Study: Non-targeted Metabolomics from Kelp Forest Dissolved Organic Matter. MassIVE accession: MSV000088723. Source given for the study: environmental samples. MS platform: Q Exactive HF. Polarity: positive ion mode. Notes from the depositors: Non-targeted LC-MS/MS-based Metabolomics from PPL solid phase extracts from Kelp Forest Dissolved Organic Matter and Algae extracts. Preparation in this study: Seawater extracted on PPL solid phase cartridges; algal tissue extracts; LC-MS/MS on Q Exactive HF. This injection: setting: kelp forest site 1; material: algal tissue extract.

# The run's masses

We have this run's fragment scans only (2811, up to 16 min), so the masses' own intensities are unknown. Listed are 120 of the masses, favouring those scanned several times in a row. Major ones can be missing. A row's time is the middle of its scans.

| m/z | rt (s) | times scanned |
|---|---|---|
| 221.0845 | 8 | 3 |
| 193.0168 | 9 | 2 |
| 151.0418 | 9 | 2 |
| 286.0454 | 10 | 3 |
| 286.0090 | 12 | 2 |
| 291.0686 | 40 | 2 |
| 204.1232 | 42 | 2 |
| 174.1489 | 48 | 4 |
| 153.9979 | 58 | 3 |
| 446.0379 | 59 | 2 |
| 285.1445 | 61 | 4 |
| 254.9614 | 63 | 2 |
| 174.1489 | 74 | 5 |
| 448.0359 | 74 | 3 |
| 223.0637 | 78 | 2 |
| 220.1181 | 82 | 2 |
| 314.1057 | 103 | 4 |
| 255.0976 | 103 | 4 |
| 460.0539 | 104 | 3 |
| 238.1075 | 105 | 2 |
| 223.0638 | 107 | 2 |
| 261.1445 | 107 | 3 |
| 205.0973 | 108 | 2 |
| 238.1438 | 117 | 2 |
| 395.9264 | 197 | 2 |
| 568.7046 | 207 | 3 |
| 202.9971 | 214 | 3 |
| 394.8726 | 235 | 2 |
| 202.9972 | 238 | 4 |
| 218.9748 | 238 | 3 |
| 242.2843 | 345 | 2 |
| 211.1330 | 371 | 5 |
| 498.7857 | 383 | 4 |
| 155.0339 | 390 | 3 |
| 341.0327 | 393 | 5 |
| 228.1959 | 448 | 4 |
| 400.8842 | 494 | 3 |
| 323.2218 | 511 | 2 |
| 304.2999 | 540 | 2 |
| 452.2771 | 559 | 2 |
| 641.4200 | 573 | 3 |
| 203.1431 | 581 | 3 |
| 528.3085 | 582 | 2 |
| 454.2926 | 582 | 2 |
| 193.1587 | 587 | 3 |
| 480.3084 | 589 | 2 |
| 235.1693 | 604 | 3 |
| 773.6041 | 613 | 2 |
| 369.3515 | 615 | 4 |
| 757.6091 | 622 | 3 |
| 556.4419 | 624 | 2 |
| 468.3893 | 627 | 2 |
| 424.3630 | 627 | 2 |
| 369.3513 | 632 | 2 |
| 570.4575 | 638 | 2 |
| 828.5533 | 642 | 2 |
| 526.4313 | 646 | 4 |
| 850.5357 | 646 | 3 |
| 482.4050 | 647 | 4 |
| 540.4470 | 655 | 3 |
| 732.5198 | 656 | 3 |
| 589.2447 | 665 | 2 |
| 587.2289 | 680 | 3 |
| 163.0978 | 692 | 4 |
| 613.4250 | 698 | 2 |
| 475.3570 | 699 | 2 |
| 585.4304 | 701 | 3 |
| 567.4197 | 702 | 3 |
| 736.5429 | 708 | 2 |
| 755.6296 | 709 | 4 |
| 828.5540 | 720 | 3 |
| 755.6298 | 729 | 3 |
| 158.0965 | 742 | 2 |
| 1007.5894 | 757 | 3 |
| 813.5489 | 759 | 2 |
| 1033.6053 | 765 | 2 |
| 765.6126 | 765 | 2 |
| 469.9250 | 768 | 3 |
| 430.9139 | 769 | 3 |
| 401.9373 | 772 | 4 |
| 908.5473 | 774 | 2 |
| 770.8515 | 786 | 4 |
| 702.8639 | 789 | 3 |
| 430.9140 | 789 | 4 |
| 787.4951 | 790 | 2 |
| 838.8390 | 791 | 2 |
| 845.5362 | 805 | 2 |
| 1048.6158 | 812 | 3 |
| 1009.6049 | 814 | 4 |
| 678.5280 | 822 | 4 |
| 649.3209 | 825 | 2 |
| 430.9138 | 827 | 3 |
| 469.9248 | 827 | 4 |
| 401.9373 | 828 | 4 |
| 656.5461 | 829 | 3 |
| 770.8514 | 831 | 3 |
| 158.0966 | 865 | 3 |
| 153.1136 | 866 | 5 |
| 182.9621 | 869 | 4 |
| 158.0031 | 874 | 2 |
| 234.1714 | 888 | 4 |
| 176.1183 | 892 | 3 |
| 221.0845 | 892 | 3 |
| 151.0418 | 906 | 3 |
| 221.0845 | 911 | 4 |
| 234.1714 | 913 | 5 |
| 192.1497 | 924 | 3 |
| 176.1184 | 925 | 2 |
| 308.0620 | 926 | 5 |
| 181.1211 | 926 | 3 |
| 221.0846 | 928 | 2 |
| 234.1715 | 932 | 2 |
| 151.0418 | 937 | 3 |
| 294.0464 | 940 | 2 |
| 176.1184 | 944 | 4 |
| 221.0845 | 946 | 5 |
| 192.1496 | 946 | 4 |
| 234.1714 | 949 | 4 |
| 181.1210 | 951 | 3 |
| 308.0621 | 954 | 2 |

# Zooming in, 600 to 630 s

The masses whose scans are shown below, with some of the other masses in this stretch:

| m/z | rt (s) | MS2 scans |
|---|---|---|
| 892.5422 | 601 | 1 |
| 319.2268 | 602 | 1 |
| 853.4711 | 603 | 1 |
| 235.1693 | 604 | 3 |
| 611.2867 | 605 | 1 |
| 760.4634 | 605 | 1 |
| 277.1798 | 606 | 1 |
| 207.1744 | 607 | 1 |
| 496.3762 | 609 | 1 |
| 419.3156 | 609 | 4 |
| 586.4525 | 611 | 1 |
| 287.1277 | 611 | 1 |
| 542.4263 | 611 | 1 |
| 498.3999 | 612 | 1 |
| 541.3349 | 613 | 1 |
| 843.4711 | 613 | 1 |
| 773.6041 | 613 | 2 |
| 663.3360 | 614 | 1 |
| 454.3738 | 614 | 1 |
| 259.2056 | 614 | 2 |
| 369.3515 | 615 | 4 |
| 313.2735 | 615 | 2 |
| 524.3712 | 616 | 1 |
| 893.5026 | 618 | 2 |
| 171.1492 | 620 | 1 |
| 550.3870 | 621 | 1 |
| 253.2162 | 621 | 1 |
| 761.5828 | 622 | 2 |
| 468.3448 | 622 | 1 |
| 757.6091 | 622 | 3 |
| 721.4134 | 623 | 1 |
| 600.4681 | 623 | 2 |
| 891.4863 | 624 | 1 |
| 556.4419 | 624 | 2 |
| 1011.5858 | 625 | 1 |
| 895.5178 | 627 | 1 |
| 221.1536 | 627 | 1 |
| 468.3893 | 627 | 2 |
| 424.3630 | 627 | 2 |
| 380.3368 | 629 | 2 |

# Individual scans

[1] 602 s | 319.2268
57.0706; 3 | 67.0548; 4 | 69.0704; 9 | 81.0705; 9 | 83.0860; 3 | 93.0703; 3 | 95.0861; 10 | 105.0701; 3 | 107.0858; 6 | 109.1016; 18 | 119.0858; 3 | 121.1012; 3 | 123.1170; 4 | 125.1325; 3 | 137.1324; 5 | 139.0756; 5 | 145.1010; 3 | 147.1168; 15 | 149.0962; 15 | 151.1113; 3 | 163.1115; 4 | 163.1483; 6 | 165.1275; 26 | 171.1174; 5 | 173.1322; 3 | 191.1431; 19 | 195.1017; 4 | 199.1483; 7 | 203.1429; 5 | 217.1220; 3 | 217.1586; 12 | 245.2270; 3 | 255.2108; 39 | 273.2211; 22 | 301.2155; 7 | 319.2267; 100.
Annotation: Assigned ions: 273.2211 C19H29O+, 255.2108 C19H27+, 165.1275 C11H17O+. Level 3: related to the [M+H-H2O]+ ion of 7-hydroxy-1,4a-dimethyl-9-oxo-7-propan-2-yl-2,3,4,4b,5,6,10,10a-octahydrophenanthrene-1-carboxylic acid, CC(C)C1(O)C=C2C(=O)CC3C(C)(C(=O)O)CCCC3(C)C2CC1, with +H2 (+2.0157 Da). That gives C20H31O3+. The scaffold is a hypothesis.

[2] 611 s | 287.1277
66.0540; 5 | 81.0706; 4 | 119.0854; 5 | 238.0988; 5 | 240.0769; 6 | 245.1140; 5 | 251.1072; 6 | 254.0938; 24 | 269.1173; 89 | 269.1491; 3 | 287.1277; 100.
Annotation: Fragments: 269.1173 C17H17O3+, 251.1072 C17H15O2+, 119.0854 C9H11+, 81.0706 C6H9+. Ion C17H19O4+, likely [M+H]+ of C17H18O4; structure open. Confidence 0.92.
Possible structures for C17H18O4 [M+H]+ (probability): CCCc1cc(O)cc2cc3c(c(O)c12)C(=O)CCC3O (0.26); COc1cc(O)c2c(O)c3c(cc2c1)CC(C)(C)CC3=O (0.06); CCc1cccc2c(C(C)=CC(=O)O)cc(OC)c(O)c12 (0.03); none of these (0.65)

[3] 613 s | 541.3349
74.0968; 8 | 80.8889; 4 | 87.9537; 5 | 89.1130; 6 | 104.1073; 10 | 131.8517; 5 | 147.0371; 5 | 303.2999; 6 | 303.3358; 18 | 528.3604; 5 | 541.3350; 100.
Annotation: Low-mass fragments fit 104.1073 C5H14NO+, 74.0968 C4H12N+. Often a marker: 104.1073 (choline); isomers are possible. Formula: undetermined. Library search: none.

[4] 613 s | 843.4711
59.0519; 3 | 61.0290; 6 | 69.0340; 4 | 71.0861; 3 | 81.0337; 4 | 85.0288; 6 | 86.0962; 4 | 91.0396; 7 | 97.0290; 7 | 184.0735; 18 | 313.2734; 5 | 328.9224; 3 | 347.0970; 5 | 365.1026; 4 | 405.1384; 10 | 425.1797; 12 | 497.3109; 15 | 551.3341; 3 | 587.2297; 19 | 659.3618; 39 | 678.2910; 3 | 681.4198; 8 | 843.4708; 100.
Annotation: Mass differences fit C6H10O5 to 681.4198. Low-mass fragments fit 97.0290 C5H5O2+, 91.0396 C3H7O3+, 86.0962 C5H12N+, 85.0288 C4H5O2+, 61.0290 C2H5O2+. Formula: undetermined. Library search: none.

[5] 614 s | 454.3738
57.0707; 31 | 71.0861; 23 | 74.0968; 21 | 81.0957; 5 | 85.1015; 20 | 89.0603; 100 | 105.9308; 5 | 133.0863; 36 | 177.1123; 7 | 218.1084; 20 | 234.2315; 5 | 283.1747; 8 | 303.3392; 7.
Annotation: The ion is C23H52NO7+. Confidence 1.00. Likely class: Organooxygen compounds.

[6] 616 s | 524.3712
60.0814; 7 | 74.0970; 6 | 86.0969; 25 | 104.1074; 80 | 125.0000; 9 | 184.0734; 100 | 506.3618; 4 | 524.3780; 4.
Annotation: Assigned ions: 184.0734 C5H15NO4P+, 104.1074 C5H14NO+. Fragments are those of a lysophosphatidylcholine. Mass fits LPC 18:0, C26H54NO7P, as [M+H]+.

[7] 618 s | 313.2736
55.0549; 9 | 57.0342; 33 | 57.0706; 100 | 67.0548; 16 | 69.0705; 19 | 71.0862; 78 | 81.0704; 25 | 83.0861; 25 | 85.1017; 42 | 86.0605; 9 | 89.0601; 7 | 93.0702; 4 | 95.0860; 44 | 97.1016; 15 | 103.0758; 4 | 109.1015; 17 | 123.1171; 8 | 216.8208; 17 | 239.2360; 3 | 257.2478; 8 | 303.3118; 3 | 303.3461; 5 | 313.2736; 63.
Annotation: Assigned product ions: 95.0860 C7H11+, 85.1017 C6H13+, 83.0861 C6H11+, 71.0862 C5H11+, 57.0706 C4H9+, 57.0342 C3H5O+. Probably MG 16:0, C19H38O4, as [M+H-H2O]+. Confidence 0.84.

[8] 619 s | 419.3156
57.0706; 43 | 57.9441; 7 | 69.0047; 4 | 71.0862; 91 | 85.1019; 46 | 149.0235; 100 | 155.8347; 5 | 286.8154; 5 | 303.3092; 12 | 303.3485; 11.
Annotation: Fragments: 149.0235 C8H5O3+, 85.1019 C6H13+, 71.0862 C5H11+, 57.0706 C4H9+. Ion C26H43O4+, likely [M+H]+ of C26H42O4; structure open. Confidence 0.97. Likely class: Benzene and substituted derivatives.

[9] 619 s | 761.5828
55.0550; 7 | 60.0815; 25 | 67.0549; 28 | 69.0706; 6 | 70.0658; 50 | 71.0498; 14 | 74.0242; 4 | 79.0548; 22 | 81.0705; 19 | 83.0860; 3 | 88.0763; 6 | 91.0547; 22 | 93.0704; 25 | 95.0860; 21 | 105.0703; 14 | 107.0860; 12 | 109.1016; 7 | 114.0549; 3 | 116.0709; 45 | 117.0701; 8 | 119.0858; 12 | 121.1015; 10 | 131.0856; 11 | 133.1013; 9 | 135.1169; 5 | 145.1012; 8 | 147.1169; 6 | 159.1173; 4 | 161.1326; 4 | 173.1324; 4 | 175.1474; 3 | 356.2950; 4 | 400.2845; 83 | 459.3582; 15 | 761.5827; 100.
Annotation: Low-mass fragments fit 116.0709 C5H10NO2+, 95.0860 C7H11+, 93.0704 C7H9+, 91.0547 C7H7+, 79.0548 C6H7+. Often a marker: 91.0547 (benzyl or tropylium); isomers are possible. Formula: undetermined. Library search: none.

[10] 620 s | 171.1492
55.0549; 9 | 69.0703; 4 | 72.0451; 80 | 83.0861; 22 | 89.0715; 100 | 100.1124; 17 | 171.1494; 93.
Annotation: Assigned ions: 100.1124 C6H14N+, 89.0715 C3H9N2O+, 83.0861 C6H11+, 72.0451 C3H6NO+, 55.0549 C4H7+. Ion C9H19N2O+, likely [M+H]+ of C9H18N2O; structure open. Confidence 0.89.
Possible structures for C9H18N2O [M+H]+ (probability): 3-Cyclohexyl-1,1-dimethylurea, CN(C)C(=O)NC1CCCCC1 (0.14); none of these (0.86)

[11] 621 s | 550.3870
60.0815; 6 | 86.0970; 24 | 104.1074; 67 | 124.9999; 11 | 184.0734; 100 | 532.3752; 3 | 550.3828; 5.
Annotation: Assigned product ions: 184.0734 C5H15NO4P+, 104.1074 C5H14NO+. LPC 20:1, C28H56NO7P, [M+H]+; lysophosphatidylcholine by its class-specific fragments.

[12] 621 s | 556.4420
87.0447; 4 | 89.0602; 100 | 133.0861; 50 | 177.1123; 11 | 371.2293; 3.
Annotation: Peaks explained: 133.0861 C6H13O3+, 89.0602 C4H9O2+. Tentatively Octaethylene glycol monododecyl ether, CCCCCCCCCCCCOCCOCCOCCOCCOCCOCCOCCOCCO or a related isomer (C28H58O9, [M+NH4]+). Confidence 0.56. Likely class: Organooxygen compounds.

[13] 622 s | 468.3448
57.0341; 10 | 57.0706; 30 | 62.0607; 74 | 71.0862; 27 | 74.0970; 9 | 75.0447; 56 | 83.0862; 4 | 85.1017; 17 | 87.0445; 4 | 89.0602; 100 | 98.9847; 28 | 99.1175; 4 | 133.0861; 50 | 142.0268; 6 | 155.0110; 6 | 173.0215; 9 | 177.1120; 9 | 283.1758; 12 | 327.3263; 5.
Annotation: Fragment formulas: 98.9847 H4O4P+, 75.0447 C3H7O2+, 62.0607 C2H8NO+, 57.0706 C4H9+. A weak lead: LPE O-18:0, C23H50NO6P, [M+H]+. Confidence 0.57.

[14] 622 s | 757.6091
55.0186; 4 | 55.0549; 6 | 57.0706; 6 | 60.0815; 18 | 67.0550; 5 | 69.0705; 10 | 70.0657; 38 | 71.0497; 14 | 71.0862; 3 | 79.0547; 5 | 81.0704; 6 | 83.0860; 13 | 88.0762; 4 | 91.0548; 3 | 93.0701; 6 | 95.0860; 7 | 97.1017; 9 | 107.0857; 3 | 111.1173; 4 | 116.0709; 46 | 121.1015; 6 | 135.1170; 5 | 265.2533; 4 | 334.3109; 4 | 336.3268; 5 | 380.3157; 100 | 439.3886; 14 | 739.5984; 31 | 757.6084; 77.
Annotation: Formula candidates: C46H81N2O6+ 0.66. The first would be C46H80N2O6 as [M+H]+. Assuming C46H81N2O6+: fragments: 380.3157 C23H42NO3+, 116.0709 C5H10NO2+, 70.0657 C4H8N+. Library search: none.

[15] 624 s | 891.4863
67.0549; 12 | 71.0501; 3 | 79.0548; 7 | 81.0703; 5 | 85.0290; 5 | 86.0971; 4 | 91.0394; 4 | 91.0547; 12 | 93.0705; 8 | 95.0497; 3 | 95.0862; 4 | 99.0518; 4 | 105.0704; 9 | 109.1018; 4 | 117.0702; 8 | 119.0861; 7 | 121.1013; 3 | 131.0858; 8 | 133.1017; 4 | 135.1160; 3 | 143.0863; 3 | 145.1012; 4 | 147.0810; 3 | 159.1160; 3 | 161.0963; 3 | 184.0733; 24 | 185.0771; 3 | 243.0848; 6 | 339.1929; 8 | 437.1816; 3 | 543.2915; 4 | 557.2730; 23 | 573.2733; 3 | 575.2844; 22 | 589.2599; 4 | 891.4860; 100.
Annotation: Low-mass fragments fit 131.0858 C10H11+, 117.0702 C9H9+, 105.0704 C8H9+, 93.0705 C7H9+, 91.0547 C7H7+. Often a marker: 91.0547 (benzyl or tropylium); isomers are possible. Formula: undetermined. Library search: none.

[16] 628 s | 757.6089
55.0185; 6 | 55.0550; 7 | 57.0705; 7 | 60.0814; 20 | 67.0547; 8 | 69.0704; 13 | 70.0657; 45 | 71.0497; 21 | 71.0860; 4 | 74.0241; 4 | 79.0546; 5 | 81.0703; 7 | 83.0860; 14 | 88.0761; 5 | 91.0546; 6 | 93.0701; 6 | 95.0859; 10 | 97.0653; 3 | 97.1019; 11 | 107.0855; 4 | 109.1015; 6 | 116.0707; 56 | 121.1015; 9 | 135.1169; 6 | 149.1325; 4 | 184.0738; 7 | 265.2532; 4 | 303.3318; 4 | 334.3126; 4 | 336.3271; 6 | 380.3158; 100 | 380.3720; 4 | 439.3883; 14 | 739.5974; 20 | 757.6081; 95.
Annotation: Formula candidates: C46H81N2O6+ 0.65. The first would be C46H80N2O6 as [M+H]+. Assuming C46H81N2O6+: fragments: 380.3158 C23H42NO3+, 116.0707 C5H10NO2+. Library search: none.

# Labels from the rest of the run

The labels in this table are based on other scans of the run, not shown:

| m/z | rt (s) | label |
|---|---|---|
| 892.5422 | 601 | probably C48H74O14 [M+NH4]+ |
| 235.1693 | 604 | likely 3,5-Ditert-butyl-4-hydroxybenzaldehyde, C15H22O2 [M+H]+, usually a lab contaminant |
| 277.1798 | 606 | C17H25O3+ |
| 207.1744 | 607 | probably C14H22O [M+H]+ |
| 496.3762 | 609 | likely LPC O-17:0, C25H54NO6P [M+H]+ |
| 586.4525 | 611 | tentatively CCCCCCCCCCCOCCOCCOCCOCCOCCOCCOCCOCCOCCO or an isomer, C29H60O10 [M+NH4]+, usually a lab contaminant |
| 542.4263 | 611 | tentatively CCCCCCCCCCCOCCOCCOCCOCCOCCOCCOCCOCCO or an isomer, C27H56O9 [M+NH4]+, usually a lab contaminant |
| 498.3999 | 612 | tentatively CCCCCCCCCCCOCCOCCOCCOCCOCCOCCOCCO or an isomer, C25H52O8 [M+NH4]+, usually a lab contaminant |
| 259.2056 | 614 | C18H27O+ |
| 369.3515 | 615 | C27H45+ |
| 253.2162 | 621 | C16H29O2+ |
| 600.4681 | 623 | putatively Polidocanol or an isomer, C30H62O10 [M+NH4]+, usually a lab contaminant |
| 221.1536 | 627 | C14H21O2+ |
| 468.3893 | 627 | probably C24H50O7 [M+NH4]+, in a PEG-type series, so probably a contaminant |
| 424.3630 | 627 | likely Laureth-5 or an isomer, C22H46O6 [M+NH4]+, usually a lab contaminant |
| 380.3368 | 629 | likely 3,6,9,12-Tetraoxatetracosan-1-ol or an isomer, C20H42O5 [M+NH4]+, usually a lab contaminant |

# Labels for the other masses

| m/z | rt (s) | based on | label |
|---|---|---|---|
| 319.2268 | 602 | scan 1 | C20H31O3+ |
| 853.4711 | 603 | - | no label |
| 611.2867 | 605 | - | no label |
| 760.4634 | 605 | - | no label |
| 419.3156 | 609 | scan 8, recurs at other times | probably C26H42O4 [M+H]+ (perhaps background, or a peak's tail) |
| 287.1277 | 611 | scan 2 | probably C17H18O4 [M+H]+ |
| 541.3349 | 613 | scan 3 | no label |
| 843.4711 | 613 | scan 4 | no label |
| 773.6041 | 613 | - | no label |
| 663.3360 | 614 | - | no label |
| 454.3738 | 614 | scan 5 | C23H52NO7+ |
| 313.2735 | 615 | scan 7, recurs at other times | likely MG 16:0, C19H38O4 [M+H-H2O]+ (perhaps background, or a peak's tail) |
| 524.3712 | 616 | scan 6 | LPC 18:0, C26H54NO7P [M+H]+ |
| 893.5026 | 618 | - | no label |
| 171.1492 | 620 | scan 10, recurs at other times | probably C9H18N2O [M+H]+ (perhaps background, or a peak's tail) |
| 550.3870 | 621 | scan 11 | LPC 20:1, C28H56NO7P [M+H]+ |
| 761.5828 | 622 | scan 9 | no label |
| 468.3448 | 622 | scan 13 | tentatively LPE O-18:0, C23H50NO6P [M+H]+ |
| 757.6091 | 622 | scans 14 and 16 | no label |
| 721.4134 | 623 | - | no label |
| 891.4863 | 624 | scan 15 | no label |
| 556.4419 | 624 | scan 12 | tentatively Octaethylene glycol monododecyl ether or an isomer, C28H58O9 [M+NH4]+, usually a lab contaminant |
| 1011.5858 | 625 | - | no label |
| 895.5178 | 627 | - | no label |